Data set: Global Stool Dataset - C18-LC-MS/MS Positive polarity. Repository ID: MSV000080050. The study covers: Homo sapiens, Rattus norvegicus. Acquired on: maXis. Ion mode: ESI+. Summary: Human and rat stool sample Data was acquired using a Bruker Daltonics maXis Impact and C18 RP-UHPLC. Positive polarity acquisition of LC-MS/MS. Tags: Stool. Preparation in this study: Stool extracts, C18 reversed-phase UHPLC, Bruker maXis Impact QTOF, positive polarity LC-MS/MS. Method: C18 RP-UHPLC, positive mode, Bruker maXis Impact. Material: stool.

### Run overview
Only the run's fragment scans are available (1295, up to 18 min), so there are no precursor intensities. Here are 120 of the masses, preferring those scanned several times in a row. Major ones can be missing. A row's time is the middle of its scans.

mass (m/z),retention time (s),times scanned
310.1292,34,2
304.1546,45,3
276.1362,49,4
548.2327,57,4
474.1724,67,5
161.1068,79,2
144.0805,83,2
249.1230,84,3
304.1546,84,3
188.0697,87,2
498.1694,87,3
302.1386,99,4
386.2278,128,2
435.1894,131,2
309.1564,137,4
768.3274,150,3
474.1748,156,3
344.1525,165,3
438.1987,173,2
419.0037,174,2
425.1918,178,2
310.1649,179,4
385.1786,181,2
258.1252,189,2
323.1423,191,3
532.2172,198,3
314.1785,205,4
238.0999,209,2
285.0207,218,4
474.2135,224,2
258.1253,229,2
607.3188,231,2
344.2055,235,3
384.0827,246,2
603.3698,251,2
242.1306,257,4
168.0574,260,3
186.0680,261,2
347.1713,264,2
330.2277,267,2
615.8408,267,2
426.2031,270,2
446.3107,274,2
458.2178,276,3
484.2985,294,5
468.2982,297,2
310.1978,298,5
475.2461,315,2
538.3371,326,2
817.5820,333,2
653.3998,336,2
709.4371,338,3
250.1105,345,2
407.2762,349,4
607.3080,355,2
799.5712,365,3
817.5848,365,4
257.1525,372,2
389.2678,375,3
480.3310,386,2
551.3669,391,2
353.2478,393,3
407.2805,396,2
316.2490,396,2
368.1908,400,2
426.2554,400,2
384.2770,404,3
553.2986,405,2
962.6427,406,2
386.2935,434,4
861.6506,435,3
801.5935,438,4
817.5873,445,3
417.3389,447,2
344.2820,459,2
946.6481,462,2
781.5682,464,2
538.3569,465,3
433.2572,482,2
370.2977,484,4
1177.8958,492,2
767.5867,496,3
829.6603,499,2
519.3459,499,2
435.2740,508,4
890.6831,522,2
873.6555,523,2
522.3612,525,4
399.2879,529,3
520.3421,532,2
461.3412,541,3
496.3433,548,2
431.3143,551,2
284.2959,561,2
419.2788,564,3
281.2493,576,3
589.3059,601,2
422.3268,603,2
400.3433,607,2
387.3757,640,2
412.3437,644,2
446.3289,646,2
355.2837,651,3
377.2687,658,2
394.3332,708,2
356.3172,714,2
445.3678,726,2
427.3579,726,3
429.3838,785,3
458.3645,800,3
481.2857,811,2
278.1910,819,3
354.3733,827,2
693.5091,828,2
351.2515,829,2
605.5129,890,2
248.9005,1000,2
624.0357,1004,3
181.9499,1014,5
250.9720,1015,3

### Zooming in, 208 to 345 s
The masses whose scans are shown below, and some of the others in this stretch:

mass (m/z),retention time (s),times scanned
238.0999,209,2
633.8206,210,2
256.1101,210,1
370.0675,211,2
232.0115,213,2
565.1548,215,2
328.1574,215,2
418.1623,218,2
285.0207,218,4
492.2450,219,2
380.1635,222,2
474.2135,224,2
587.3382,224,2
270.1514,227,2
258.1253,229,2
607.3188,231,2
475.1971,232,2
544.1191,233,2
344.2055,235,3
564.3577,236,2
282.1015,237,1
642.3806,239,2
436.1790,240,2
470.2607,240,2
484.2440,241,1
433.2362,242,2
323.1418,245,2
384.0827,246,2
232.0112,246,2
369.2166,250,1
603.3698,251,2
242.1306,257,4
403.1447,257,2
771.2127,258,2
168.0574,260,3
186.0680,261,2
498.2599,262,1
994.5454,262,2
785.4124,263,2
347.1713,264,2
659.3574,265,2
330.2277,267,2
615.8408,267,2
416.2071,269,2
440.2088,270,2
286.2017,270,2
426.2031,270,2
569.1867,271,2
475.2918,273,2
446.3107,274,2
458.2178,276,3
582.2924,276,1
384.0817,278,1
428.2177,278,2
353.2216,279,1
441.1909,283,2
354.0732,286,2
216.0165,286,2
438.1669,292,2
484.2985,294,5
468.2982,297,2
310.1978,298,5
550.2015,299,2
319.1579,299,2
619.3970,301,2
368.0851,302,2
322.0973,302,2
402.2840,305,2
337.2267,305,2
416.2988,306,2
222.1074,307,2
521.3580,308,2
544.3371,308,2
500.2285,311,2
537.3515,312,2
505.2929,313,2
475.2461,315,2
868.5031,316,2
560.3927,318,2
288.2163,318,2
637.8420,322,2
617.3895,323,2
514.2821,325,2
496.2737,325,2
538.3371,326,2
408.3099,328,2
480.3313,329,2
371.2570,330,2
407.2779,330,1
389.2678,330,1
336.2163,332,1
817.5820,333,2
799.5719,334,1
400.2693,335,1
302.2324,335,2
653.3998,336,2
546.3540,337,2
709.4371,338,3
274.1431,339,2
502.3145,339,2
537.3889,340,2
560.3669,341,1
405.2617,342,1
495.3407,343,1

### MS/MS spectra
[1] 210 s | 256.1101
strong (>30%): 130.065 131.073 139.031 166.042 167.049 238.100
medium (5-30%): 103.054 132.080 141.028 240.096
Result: [M+H]+ of C13H18ClNO2, probably Radafaxine, CC1NC(C)(C)COC1(O)c1cccc(Cl)c1. Estimated probability 0.77. Class: Oxazinanes.
Structure candidates for C13H18ClNO2 [M+H]+, most likely first:
Radafaxine, CC1NC(C)(C)COC1(O)c1cccc(Cl)c1 (0.77)
hydroxybupropion, CC(NC(C)(C)CO)C(=O)c1cccc(Cl)c1 (0.12)
2-(4-chlorophenyl)-3,5,5-trimethylmorpholin-2-ol, CC1NC(C)(C)COC1(O)c1ccc(Cl)cc1 (0.04)
other (0.07)
Assigned peaks:
238.100 C13H17ClNO+
166.042 C9H9ClN+
139.031 C8H8Cl+
132.080 C9H10N+
130.065 C9H8N+
103.054 C8H7+

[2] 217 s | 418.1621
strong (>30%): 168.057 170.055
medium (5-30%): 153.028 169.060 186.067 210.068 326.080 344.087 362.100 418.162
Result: Likely CC(NC(C)(C)C)C(OC1OC(C(=O)O)C(O)C(O)C1O)c1cccc(Cl)c1 or a close isomer (C19H28ClNO7, [M+H]+). Estimated probability 0.72. Class: Organooxygen compounds.
Assigned peaks:
418.162 C19H29ClNO7+ precursor
362.100 C15H21ClNO7+
344.087 C15H19ClNO6+
210.068 C11H13ClNO+
186.067 C9H13ClNO+
168.057 C9H11ClN+

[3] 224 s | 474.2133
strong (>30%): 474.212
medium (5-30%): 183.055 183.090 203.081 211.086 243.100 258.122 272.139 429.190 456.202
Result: Likely formula C26H27N5O4 ([M+H]+, ion C26H28N5O4+). Estimated probability 0.90. Class: Diazinanes.
Assigned peaks:
474.212 C26H28N5O4+ precursor
456.202 C26H26N5O3+
429.190 C25H25N4O3+
272.139 C15H18N3O2+
243.100 C15H15O3+
211.086 C13H11N2O+
203.081 C11H11N2O2+
183.055 C11H7N2O+

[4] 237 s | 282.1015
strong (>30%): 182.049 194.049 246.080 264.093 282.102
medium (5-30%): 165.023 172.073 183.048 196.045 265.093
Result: Tentative composition C11H16N5O2S+. Estimated probability 0.50.
Structure candidates for C11H15N5O2S [M+H]+, most likely first:
CSc1nc(NCC=C(CO)CO)c2[nH]cnc2n1 (in silico) (0.10)
other (0.90)
Assigned peaks:
282.102 C11H16N5O2S+ precursor
264.093 C11H14N5OS+
246.080 C11H12N5S+
194.049 C7H8N5S+
182.049 C6H8N5S+
165.023 C6H5N4S+

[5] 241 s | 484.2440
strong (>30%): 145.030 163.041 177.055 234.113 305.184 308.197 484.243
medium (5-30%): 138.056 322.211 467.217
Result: Tentative composition C26H34N3O6+. Estimated probability 0.88.
Assigned peaks:
484.243 C26H34N3O6+ precursor
467.217 C26H31N2O6+
322.211 C17H28N3O3+
308.197 C16H26N3O3+
305.184 C17H25N2O3+
234.113 C13H16NO3+
177.055 C10H9O3+
145.030 C9H5O2+
138.056 C7H8NO2+

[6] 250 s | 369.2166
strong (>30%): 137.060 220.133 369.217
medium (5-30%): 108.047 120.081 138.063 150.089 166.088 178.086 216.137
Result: Likely formula C22H28N2O3 ([M+H]+, ion C22H29N2O3+). Estimated probability 0.82.
Assigned peaks:
369.217 C22H29N2O3+ precursor
220.133 C13H18NO2+
216.137 C14H18NO+
178.086 C10H12NO2+
166.088 C9H12NO2+
137.060 C8H9O2+
120.081 C8H10N+

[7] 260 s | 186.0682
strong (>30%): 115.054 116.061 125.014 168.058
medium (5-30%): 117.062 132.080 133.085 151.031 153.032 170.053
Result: Tentative composition C9H13ClNO+. Estimated probability 0.90. Class: Benzene and substituted derivatives. May be an in-source fragment.
Assigned peaks:
168.058 C9H11ClN+
151.031 C9H8Cl+
132.080 C9H10N+
125.014 C7H6Cl+

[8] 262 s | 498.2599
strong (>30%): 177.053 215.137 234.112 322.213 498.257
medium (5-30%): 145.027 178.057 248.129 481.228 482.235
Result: Tentatively COc1cc(C=CC(=O)NCCCCN(CCCN)C(=O)C=Cc2ccc(O)c(OC)c2)ccc1O or a related isomer (C27H35N3O6, [M+H]+). Estimated probability 0.51.
Structure candidates for C27H35N3O6 [M+H]+, most likely first:
COc1cc(C=CC(=O)NCCCCN(CCCN)C(=O)C=Cc2ccc(O)c(OC)c2)ccc1O (0.39)
Di-feruloyl-spermidine, COc1cc(C=CC(=O)NCCCCNCCCNC(=O)C=Cc2ccc(O)c(OC)c2)ccc1O (0.26)
COc1cc(C=CC(=O)NCCCN(CCCCN)C(=O)C=Cc2ccc(O)c(OC)c2)ccc1O (0.08)
COc1cc(C=CC(=O)N(CCCCNCCCN)C(=O)C=Cc2ccc(O)c(OC)c2)ccc1O (0.05)
other (0.22)
Assigned peaks:
498.257 C27H36N3O6+ precursor
481.228 C27H33N2O6+
248.129 C14H18NO3+
234.112 C13H16NO3+
215.137 C10H19N2O3+
145.027 C9H5O2+

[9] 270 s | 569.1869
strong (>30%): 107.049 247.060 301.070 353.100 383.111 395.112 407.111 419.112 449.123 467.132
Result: Likely formula C26H32O14 ([M+H]+, ion C26H33O14+). Estimated probability 0.96.
Assigned peaks:
467.132 C25H23O9+
449.123 C25H21O8+
419.112 C24H19O7+
407.111 C23H19O7+
301.070 C16H13O6+
247.060 C13H11O5+
107.049 C7H7O+

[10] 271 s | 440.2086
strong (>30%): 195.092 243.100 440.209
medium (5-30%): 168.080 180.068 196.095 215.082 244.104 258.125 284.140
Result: [M+H]+ of C26H25N5O2; best candidate, uncertain: N#Cc1ccc2[nH]cc(C=CCCN3CCN(c4ccc5oc(C(N)=O)cc5c4)CC3)c2c1. Estimated probability 0.67. Class: Diazinanes.
Structure candidates, most likely first:
N#Cc1ccc2[nH]cc(C=CCCN3CCN(c4ccc5oc(C(N)=O)cc5c4)CC3)c2c1 as [M+H]+ (0.67)
N#Cc1ccc2[nH]cc(C(O)CCCN3CCN(c4ccc5oc(C(N)=O)cc5c4)CC3)c2c1 as [M+H-H2O]+ (0.06)
other (0.27)
Assigned peaks:
440.209 C26H26N5O2+ precursor
215.082 C12H11N2O2+
195.092 C13H11N2+
168.080 C12H10N+

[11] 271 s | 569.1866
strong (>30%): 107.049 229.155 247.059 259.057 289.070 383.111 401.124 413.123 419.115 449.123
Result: Likely formula C26H32O14 ([M+H]+, ion C26H33O14+). Estimated probability 0.92.
Assigned peaks:
449.123 C25H21O8+
401.124 C21H21O8+
289.070 C15H13O6+
247.059 C13H11O5+
107.049 C7H7O+

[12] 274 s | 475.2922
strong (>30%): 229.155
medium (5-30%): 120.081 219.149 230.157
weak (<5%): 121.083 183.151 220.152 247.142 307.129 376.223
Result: Likely formula C25H38N4O5 ([M+H]+, ion C25H39N4O5+). Estimated probability 0.99.
Structure candidates for C25H38N4O5 [M+H]+, most likely first:
CCC(C)C(NC(=O)C1CCCN1C(=O)C(Cc1ccccc1)NC(=O)C(N)C(C)C)C(=O)O (in silico) (0.12)
CC(C)CC(NC(=O)C1CCCN1C(=O)C(Cc1ccccc1)NC(=O)C(N)C(C)C)C(=O)O (in silico) (0.05)
other (0.83)
Assigned peaks:
229.155 C11H21N2O3+
219.149 C13H19N2O+
120.081 C8H10N+

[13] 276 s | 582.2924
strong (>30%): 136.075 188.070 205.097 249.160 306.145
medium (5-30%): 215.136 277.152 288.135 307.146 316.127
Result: Likely formula C30H39N5O7 ([M+H]+, ion C30H40N5O7+). Estimated probability 0.95. Class: Polypeptides.
Structure candidates for C30H39N5O7 [M+H]+, most likely first:
CCC(C)C(NC(=O)C(N)Cc1ccc(O)cc1)C(=O)NC(C(=O)NC(Cc1c[nH]c2ccccc12)C(=O)O)C(C)O (in silico) (0.09)
CC(C)CC(NC(=O)C(N)Cc1ccc(O)cc1)C(=O)NC(C(=O)NC(Cc1c[nH]c2ccccc12)C(=O)O)C(C)O (in silico) (0.06)
other (0.85)
Assigned peaks:
306.145 C15H20N3O4+
288.135 C15H18N3O3+
249.160 C14H21N2O2+
205.097 C11H13N2O2+
188.070 C11H10NO2+
136.075 C8H10NO+

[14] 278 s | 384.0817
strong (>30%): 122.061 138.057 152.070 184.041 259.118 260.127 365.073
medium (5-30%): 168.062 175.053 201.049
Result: [M+H]+ of C16H15F2N3O4S; best candidate, uncertain: Pantoprazole, COc1ccnc(CS(=O)c2nc3cc(OC(F)F)ccc3[nH]2)c1OC. Estimated probability 0.58.
Structure candidates for C16H15F2N3O4S [M+H]+, most likely first:
Pantoprazole, COc1ccnc(CS(=O)c2nc3cc(OC(F)F)ccc3[nH]2)c1OC (0.58)
COc1ccnc(CS(=O)C2=NC3=CC(OC(F)F)C=CC3=N2)c1OC (0.03)
other (0.39)

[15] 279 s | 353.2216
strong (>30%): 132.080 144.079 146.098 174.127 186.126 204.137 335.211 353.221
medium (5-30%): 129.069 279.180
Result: The ion is C22H29N2O2+. Estimated probability 0.97.
Assigned peaks:
353.221 C22H29N2O2+ precursor
335.211 C22H27N2O+
204.137 C13H18NO+
186.126 C13H16N+
174.127 C12H16N+
146.098 C10H12N+
144.079 C10H10N+
132.080 C9H10N+
129.069 C10H9+

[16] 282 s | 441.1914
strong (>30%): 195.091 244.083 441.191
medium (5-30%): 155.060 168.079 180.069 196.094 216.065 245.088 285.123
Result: Tentative composition C26H25N4O3+. Another ion of the same compound would help confirm this. Estimated probability 0.82.
Assigned peaks:
441.191 C26H25N4O3+ precursor
285.123 C16H17N2O3+
216.065 C12H10NO3+
195.091 C13H11N2+
168.079 C12H10N+
155.060 C10H7N2+

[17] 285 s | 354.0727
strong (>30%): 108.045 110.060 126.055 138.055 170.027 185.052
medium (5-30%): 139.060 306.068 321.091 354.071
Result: [M+H]+ of C15H13F2N3O3S, probably 4'-O-Demethyl pantoprazole sulfide, COc1c(CSc2nc3ccc(OC(F)F)cc3[nH]2)[nH]ccc1=O. Estimated probability 0.84. Class: Benzimidazoles.
Structure candidates for C15H13F2N3O3S [M+H]+, most likely first:
4'-O-Demethyl pantoprazole sulfide, COc1c(CSc2nc3ccc(OC(F)F)cc3[nH]2)[nH]ccc1=O (0.84)
other (0.16)
Assigned peaks:
354.071 C15H14F2N3O3S+ precursor
306.068 C14H10F2N3O3+

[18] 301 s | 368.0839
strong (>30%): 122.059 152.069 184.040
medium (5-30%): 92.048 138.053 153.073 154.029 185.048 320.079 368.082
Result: Best structure, with high confidence: Pantoprazole sulfide, COc1ccnc(CSc2nc3ccc(OC(F)F)cc3[nH]2)c1OC (C16H15F2N3O3S, [M+H]+). Estimated probability 0.93. Class: Benzimidazoles.
Structure candidates for C16H15F2N3O3S [M+H]+, most likely first:
Pantoprazole sulfide, COc1ccnc(CSc2nc3ccc(OC(F)F)cc3[nH]2)c1OC (0.93)
other (0.07)
Assigned peaks:
152.069 C8H10NO2+ (*Cc1nccc(OC)c1OC)
138.053 C7H8NO2+ (*c1nccc(OC)c1OC)
122.059 C7H8NO+
92.048 C6H6N+

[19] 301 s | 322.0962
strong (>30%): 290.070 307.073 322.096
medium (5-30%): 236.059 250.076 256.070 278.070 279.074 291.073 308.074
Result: Likely metal adduct ion. Estimated probability 0.52.

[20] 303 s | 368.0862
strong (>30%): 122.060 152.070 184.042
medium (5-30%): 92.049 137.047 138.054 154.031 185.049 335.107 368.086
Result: Best structure, with high confidence: Pantoprazole sulfide, COc1ccnc(CSc2nc3ccc(OC(F)F)cc3[nH]2)c1OC (C16H15F2N3O3S, [M+H]+). Estimated probability 0.93. Class: Benzimidazoles.
Structure candidates for C16H15F2N3O3S [M+H]+, most likely first:
Pantoprazole sulfide, COc1ccnc(CSc2nc3ccc(OC(F)F)cc3[nH]2)c1OC (0.93)
other (0.07)
Assigned peaks:
368.086 C16H16F2N3O3S+ precursor
185.049 C11H6FN2+
152.070 C8H10NO2+ (*Cc1nccc(OC)c1OC)
138.054 C7H8NO2+ (*c1nccc(OC)c1OC)

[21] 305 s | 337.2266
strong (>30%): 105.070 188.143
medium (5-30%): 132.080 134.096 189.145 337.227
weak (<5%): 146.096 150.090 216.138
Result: The ion is C22H29N2O+. Estimated probability 1.00. Class: Piperidines.
Assigned peaks:
337.227 C22H29N2O+ precursor
216.138 C14H18NO+
188.143 C13H18N+
134.096 C9H12N+
132.080 C9H10N+
105.070 C8H9+

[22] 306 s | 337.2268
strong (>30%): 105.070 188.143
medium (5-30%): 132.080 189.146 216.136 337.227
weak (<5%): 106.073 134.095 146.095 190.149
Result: The ion is C22H29N2O+. Estimated probability 1.00. Class: Piperidines.
Assigned peaks:
337.227 C22H29N2O+ precursor
216.136 C14H18NO+
188.143 C13H18N+
146.095 C10H12N+
134.095 C9H12N+
132.080 C9H10N+
105.070 C8H9+

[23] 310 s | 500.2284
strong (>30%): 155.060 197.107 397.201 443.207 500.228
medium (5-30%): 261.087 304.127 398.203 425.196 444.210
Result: Likely formula C28H29N5O4 ([M+H]+, ion C28H30N5O4+). Estimated probability 0.95.
Structure candidates for C28H29N5O4 [M+H]+, most likely first:
N#Cc1ccc2[nH]cc(CCCCN3CCN(c4ccc5oc(C(=O)NCC(=O)O)cc5c4)CC3)c2c1 (in silico) (0.20)
other (0.80)
Assigned peaks:
500.228 C28H30N5O4+ precursor
443.207 C26H27N4O3+
425.196 C26H25N4O2+
397.201 C25H25N4O+
304.127 C15H18N3O4+
261.087 C13H13N2O4+
197.107 C13H13N2+
155.060 C10H7N2+

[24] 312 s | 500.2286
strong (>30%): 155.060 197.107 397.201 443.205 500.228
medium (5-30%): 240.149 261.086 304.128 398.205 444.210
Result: Likely formula C28H29N5O4 ([M+H]+, ion C28H30N5O4+). Estimated probability 0.95.
Structure candidates for C28H29N5O4 [M+H]+, most likely first:
N#Cc1ccc2[nH]cc(CCCCN3CCN(c4ccc5oc(C(=O)NCC(=O)O)cc5c4)CC3)c2c1 (in silico) (0.20)
other (0.80)
Assigned peaks:
500.228 C28H30N5O4+ precursor
443.205 C26H27N4O3+
397.201 C25H25N4O+
304.128 C15H18N3O4+
261.086 C13H13N2O4+
240.149 C15H18N3+
197.107 C13H13N2+
155.060 C10H7N2+

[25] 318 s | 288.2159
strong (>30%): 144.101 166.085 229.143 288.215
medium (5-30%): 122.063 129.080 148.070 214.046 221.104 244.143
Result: Tentative composition C15H30NO4+. This scan alone may not settle the call.

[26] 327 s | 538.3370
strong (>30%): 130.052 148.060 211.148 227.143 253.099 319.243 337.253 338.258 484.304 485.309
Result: The ion is C29H48NO8+. Estimated probability 0.98. Class: Steroids and steroid derivatives.
Assigned peaks:
485.309 C26H45O8+
484.304 C29H42NO5+
253.099 C20H13+
227.143 C16H19O+
211.148 C16H19+
148.060 C5H10NO4+

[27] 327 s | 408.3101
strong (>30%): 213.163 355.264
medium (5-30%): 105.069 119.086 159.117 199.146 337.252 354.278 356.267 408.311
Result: The ion is C24H42NO4+. Estimated probability 1.00. Class: Steroids and steroid derivatives.
Structure candidates for C24H38O4 [M+NH4]+, most likely first:
Apocholic acid, CC(CCC(=O)O)C1CCC2=C3CCC4CC(O)CCC4(C)C3CC(O)C21C (0.27)
7alpha-hydroxy-3-oxo-5beta-cholan-24-oate, CC(CCC(=O)O)C1CCC2C3C(O)CC4CC(=O)CCC4(C)C3CCC12C (0.16)
other (0.57)
Assigned peaks:
408.311 C24H42NO4+ precursor
355.264 C24H35O2+
354.278 C24H36NO+
337.252 C24H33O+
213.163 C16H21+
199.146 C15H19+
159.117 C12H15+
119.086 C9H11+
105.069 C8H9+

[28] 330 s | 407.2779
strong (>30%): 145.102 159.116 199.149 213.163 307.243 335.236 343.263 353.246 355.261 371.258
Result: Likely 3-alpha-7-beta-12-keto, CC(CCC(=O)O)C1CCC2C3C(O)CC4CC(O)CCC4(C)C3CC(=O)C12C or a close isomer (C24H38O5, [M+H]+). Estimated probability 0.89. Class: Steroids and steroid derivatives.
Structure candidates for C24H38O5 [M+H]+, most likely first:
3-alpha-7-beta-12-keto, CC(CCC(=O)O)C1CCC2C3C(O)CC4CC(O)CCC4(C)C3CC(=O)C12C (0.45)
CC(CCC(=O)O)C1CC(=O)C2C3CCC4CC(O)CCC4(C)C3CC(O)C12C (0.05)
other (0.50)
Assigned peaks:
371.258 C24H35O3+
353.246 C24H33O2+
343.263 C23H35O2+
335.236 C24H31O+
307.243 C23H31+
213.163 C16H21+
199.149 C15H19+
159.116 C12H15+
145.102 C11H13+

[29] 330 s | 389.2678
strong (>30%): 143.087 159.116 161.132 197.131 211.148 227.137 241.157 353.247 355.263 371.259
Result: The ion is C24H37O4+. Estimated probability 1.00. Class: Steroids and steroid derivatives.
Structure candidates, most likely first:
7-Ketodeoxycholic acid, CC(CCC(=O)O)C1CCC2C3C(=O)CC4CC(O)CCC4(C)C3CC(O)C12C as [M+H-H2O]+ (0.15)
CC(CCC(=O)OO)C1CCC2C3C(O)CC4CC(O)CCC4(C)C3CC(O)C12C as [M+H-2H2O]+ (0.09)
3,12-Diketocholanic acid, CC(CCC(=O)O)C1CCC2C3CCC4CC(=O)CCC4(C)C3CC(=O)C12C as [M+H]+ (0.05)
other (0.71)
Assigned peaks:
371.259 C24H35O3+
353.247 C24H33O2+
241.157 C17H21O+
211.148 C16H19+
197.131 C15H17+
161.132 C12H17+
159.116 C12H15+
143.087 C11H11+

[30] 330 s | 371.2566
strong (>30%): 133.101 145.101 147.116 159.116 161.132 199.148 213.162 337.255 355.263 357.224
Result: Appears at about the same time as scan 28, and together they fit one molecule, C24H38O5, as [M+H]+ there and [M+H-2H2O]+ here. That would make the ion C24H35O3+.
Assigned peaks:
213.162 C16H21+
199.148 C15H19+
161.132 C12H17+
159.116 C12H15+
147.116 C11H15+
145.101 C11H13+
133.101 C10H13+

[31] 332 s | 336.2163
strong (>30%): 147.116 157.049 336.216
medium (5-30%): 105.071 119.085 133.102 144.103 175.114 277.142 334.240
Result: Tentative composition C19H30NO4+. Estimated probability 0.52.
Assigned peaks:
336.216 C19H30NO4+ precursor
277.142 C16H21O4+
175.114 C12H15O+
157.049 C7H9O4+
147.116 C11H15+
144.103 C7H14NO2+
133.102 C10H13+
119.085 C9H11+
105.071 C8H9+

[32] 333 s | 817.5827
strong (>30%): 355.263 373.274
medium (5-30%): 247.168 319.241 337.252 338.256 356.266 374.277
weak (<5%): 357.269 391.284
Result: The ion is C48H81O10+. Estimated probability 1.00. Class: Steroids and steroid derivatives.
Assigned peaks:
373.274 C24H37O3+
355.263 C24H35O2+
337.252 C24H33O+
319.241 C24H31+
247.168 C16H23O2+

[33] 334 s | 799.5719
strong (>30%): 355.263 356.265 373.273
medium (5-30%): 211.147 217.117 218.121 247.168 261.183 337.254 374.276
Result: Tentative composition C48H79O9+. Another ion of the same compound would help confirm this. Estimated probability 0.77.
Assigned peaks:
373.273 C24H37O3+
355.263 C24H35O2+
337.254 C24H33O+
261.183 C17H25O2+
247.168 C16H23O2+
211.147 C16H19+

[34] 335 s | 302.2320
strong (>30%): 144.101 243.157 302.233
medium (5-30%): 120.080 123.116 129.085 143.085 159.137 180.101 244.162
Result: Tentatively the lipid CAR 9:0 (C16H31NO4, [M+H]+). Estimated probability 0.69.
Assigned peaks:
302.233 C16H32NO4+ precursor
243.157 C13H23O4+
159.137 C9H19O2+
144.101 C7H14NO2+
143.085 C11H11+
123.116 C9H15+
120.080 C8H10N+

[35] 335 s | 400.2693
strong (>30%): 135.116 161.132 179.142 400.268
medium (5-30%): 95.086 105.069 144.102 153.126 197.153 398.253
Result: Tentative composition C21H38NO6+. This scan alone may not settle the call. Estimated probability 0.60.
Assigned peaks:
400.268 C21H38NO6+ precursor
197.153 C12H21O2+
179.142 C12H19O+
161.132 C12H17+
153.126 C10H17O+
144.102 C7H14NO2+
135.116 C10H15+
105.069 C8H9+
95.086 C7H11+

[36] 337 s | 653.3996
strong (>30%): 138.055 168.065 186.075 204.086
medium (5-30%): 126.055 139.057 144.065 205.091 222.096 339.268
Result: Likely formula C34H56N2O10 ([M+H]+, ion C34H57N2O10+). Estimated probability 0.96. Class: Steroids and steroid derivatives.
Assigned peaks:
222.096 C8H16NO6+
204.086 C8H14NO5+
186.075 C8H12NO4+
168.065 C8H10NO3+
144.065 C6H10NO3+
138.055 C7H8NO2+
126.055 C6H8NO2+

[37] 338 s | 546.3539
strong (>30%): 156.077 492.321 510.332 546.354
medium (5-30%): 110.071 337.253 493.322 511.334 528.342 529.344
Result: [M+H]+ of C30H47N3O6; best candidate, uncertain: His-CA, CC(CCC(=O)NC(Cc1cnc[nH]1)C(=O)O)C1CCC2C3C(O)CC4CC(O)CCC4(C)C3CC(O)C12C. Estimated probability 0.52. Class: Steroids and steroid derivatives.
Structure candidates for C30H47N3O6 [M+H]+, most likely first:
His-CA, CC(CCC(=O)NC(Cc1cnc[nH]1)C(=O)O)C1CCC2C3C(O)CC4CC(O)CCC4(C)C3CC(O)C12C (0.52)
other (0.48)
Assigned peaks:
546.354 C30H48N3O6+ precursor
528.342 C30H46N3O5+
510.332 C30H44N3O4+
492.321 C30H42N3O3+
337.253 C24H33O+
156.077 C6H10N3O2+
110.071 C5H8N3+

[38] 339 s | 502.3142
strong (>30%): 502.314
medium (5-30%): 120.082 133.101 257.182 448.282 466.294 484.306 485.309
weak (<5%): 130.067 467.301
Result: Tentative composition C29H44NO6+. This scan alone may not settle the call. Estimated probability 0.65.
Assigned peaks:
502.314 C29H44NO6+ precursor
484.306 C29H42NO5+
466.294 C29H40NO4+
448.282 C29H38NO3+
133.101 C10H13+
130.067 C9H8N+
120.082 C8H10N+

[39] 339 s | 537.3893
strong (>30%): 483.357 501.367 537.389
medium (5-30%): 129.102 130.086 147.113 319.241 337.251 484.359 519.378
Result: Likely formula C30H52N2O6 ([M+H]+, ion C30H53N2O6+). Estimated probability 0.98. Class: Steroids and steroid derivatives.
Assigned peaks:
537.389 C30H53N2O6+ precursor
519.378 C30H51N2O5+
501.367 C30H49N2O4+
483.357 C30H47N2O3+
337.251 C19H33N2O3+
319.241 C19H31N2O2+
147.113 C6H15N2O2+
130.086 C6H12NO2+
129.102 C6H13N2O+

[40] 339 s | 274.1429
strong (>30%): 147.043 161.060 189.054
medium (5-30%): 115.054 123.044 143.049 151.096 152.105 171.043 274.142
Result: [M+H]+ of C16H19NO3; best candidate, uncertain: O=C(C=CC=Cc1ccc(O)c(O)c1)N1CCCCC1. Estimated probability 0.63.
Structure candidates for C16H19NO3 [M+H]+, most likely first:
O=C(C=CC=Cc1ccc(O)c(O)c1)N1CCCCC1 (0.63)
O=C(C=CC=Cc1cccc(O)c1O)N1CCCCC1 (in silico) (0.03)
other (0.34)
Assigned peaks:
274.142 C16H20NO3+ precursor
189.054 C11H9O3+
171.043 C11H7O2+
161.060 C10H9O2+
152.105 C9H14NO+
147.043 C9H7O2+
143.049 C10H7O+
123.044 C7H7O2+
115.054 C9H7+

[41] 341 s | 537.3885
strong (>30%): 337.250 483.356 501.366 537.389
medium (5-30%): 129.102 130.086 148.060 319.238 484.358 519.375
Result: [M+H]+ of C30H52N2O6; best candidate, uncertain: Lys-CA, CC(CCC(=O)NC(CCCCN)C(=O)O)C1CCC2C3C(O)CC4CC(O)CCC4(C)C3CC(O)C12C. Estimated probability 0.54. Class: Steroids and steroid derivatives.
Structure candidates for C30H52N2O6 [M+H]+, most likely first:
Lys-CA, CC(CCC(=O)NC(CCCCN)C(=O)O)C1CCC2C3C(O)CC4CC(O)CCC4(C)C3CC(O)C12C (0.54)
other (0.46)
Assigned peaks:
537.389 C30H53N2O6+ precursor
519.375 C30H51N2O5+
501.366 C30H49N2O4+
484.358 C27H50NO6+
483.356 C30H47N2O3+
337.250 C19H33N2O3+
319.238 C19H31N2O2+
148.060 C5H10NO4+
130.086 C6H12NO2+
129.102 C6H13N2O+

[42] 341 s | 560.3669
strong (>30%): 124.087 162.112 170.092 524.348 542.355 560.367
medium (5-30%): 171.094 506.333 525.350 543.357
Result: Tentative composition C31H50N3O6+. Estimated probability 0.52.
Assigned peaks:
560.367 C31H50N3O6+ precursor
542.355 C31H48N3O5+
524.348 C31H46N3O4+
506.333 C31H44N3O3+
170.092 C7H12N3O2+
162.112 C7H16NO3+
124.087 C6H10N3+

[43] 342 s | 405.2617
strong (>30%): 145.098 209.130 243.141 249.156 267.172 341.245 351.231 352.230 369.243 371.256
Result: Tentative composition C24H37O5+. Much of the strong signal is not assigned to this ion.

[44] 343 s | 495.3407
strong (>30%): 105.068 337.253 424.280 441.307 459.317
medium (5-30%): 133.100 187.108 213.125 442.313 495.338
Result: Tentative composition C27H47N2O6+. This scan alone may not settle the call. Estimated probability 0.82.
Assigned peaks:
495.338 C27H47N2O6+ precursor
459.317 C27H43N2O4+
187.108 C8H15N2O3+
133.100 C10H13+
105.068 C3H9N2O2+

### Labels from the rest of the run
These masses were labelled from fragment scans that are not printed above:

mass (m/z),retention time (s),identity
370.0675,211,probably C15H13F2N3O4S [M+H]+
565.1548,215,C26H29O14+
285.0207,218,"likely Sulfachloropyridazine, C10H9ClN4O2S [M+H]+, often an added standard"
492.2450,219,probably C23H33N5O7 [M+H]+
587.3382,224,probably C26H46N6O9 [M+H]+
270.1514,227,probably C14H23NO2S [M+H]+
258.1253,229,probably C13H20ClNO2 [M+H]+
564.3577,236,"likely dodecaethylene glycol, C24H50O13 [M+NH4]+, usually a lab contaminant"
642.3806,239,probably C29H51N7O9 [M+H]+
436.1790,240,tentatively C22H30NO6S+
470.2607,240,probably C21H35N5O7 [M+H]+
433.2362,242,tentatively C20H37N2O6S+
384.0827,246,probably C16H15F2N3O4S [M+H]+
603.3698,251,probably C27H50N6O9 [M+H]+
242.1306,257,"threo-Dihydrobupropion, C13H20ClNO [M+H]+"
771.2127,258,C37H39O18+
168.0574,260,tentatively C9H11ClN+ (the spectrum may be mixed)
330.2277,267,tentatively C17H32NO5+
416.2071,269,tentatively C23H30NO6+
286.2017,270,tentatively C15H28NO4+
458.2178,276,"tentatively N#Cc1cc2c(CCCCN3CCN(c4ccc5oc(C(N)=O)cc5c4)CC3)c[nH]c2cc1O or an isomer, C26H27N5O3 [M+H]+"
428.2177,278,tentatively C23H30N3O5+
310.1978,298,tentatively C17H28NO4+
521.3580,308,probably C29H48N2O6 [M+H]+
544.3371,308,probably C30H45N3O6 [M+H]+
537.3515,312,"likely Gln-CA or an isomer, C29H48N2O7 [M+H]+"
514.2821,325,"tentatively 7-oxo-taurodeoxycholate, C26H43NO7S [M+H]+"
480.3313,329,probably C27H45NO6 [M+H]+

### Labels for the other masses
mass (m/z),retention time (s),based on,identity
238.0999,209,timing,probably [M+H-H2O]+ of the molecule that gives 256.1101 (likely Radafaxine)
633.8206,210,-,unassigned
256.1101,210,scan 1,"likely Radafaxine, C13H18ClNO2 [M+H]+"
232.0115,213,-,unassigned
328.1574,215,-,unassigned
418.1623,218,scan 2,"likely CC(NC(C)(C)C)C(OC1OC(C(=O)O)C(O)C(O)C1O)c1cccc(Cl)c1 or an isomer, C19H28ClNO7 [M+H]+"
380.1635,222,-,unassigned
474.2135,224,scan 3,probably C26H27N5O4 [M+H]+
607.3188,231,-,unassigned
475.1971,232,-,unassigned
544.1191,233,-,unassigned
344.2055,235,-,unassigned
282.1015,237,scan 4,tentatively C11H16N5O2S+
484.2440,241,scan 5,tentatively C26H34N3O6+
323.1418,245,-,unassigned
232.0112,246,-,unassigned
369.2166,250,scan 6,probably C22H28N2O3 [M+H]+
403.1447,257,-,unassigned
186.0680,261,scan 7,tentatively C9H13ClNO+
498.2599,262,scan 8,"tentatively COc1cc(C=CC(=O)NCCCCN(CCCN)C(=O)C=Cc2ccc(O)c(OC)c2)ccc1O or an isomer, C27H35N3O6 [M+H]+"
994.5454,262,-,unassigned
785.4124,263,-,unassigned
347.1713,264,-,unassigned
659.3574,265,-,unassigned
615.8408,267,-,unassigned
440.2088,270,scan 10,"tentatively N#Cc1ccc2[nH]cc(C=CCCN3CCN(c4ccc5oc(C(N)=O)cc5c4)CC3)c2c1, C26H25N5O2 [M+H]+"
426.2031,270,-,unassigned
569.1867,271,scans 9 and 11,probably C26H32O14 [M+H]+
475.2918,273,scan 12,probably C25H38N4O5 [M+H]+
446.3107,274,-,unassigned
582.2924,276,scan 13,probably C30H39N5O7 [M+H]+
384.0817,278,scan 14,"tentatively Pantoprazole, C16H15F2N3O4S [M+H]+"
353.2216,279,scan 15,C22H29N2O2+
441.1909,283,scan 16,tentatively C26H25N4O3+
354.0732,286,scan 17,"likely 4'-O-Demethyl pantoprazole sulfide, C15H13F2N3O3S [M+H]+"
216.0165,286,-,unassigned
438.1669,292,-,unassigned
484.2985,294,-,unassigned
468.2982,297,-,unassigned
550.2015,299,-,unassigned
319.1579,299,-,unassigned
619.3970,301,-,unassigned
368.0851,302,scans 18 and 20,"Pantoprazole sulfide, C16H15F2N3O3S [M+H]+"
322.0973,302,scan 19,probably a metal adduct ion
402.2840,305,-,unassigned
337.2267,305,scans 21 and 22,C22H29N2O+
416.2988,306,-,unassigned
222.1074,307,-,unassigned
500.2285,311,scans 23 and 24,probably C28H29N5O4 [M+H]+
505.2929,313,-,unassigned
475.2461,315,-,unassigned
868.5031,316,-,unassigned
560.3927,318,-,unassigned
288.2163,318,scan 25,tentatively C15H30NO4+
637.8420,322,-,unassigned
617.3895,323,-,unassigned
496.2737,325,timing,probably [M+H-H2O]+ of the molecule that gives 514.2821 (tentatively 7-oxo-taurodeoxycholate)
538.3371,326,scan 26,C29H48NO8+
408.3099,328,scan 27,C24H42NO4+
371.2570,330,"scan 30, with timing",probably [M+H-2H2O]+ of the molecule that gives 407.2779 (likely 3-alpha-7-beta-12-keto or an isomer)
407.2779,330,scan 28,"likely 3-alpha-7-beta-12-keto or an isomer, C24H38O5 [M+H]+"
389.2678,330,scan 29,C24H37O4+
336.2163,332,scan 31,tentatively C19H30NO4+
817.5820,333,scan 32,C48H81O10+
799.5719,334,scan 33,tentatively C48H79O9+
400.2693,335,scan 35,tentatively C21H38NO6+
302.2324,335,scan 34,"tentatively CAR 9:0, C16H31NO4 [M+H]+"
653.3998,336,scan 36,probably C34H56N2O10 [M+H]+
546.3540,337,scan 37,"tentatively His-CA, C30H47N3O6 [M+H]+"
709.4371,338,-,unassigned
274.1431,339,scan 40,"tentatively O=C(C=CC=Cc1ccc(O)c(O)c1)N1CCCCC1, C16H19NO3 [M+H]+"
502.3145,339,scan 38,tentatively C29H44NO6+
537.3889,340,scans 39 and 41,"tentatively Lys-CA, C30H52N2O6 [M+H]+"
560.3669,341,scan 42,tentatively C31H50N3O6+
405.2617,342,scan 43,tentatively C24H37O5+ (the spectrum may be mixed)
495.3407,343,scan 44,tentatively C27H47N2O6+

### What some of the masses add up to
- At 210 s, 2 masses probably come from one molecule, likely Radafaxine (C13H18ClNO2): 256.1101 [M+H]+ and 238.0999 [M+H-H2O]+.
- At 325 s, 2 masses probably come from one molecule, tentatively 7-oxo-taurodeoxycholate (C26H43NO7S): 514.2821 [M+H]+ and 496.2737 [M+H-H2O]+.
- At 330 s, 2 masses probably come from one molecule, likely 3-alpha-7-beta-12-keto or an isomer (C24H38O5): 407.2779 [M+H]+ and 371.2570 [M+H-2H2O]+.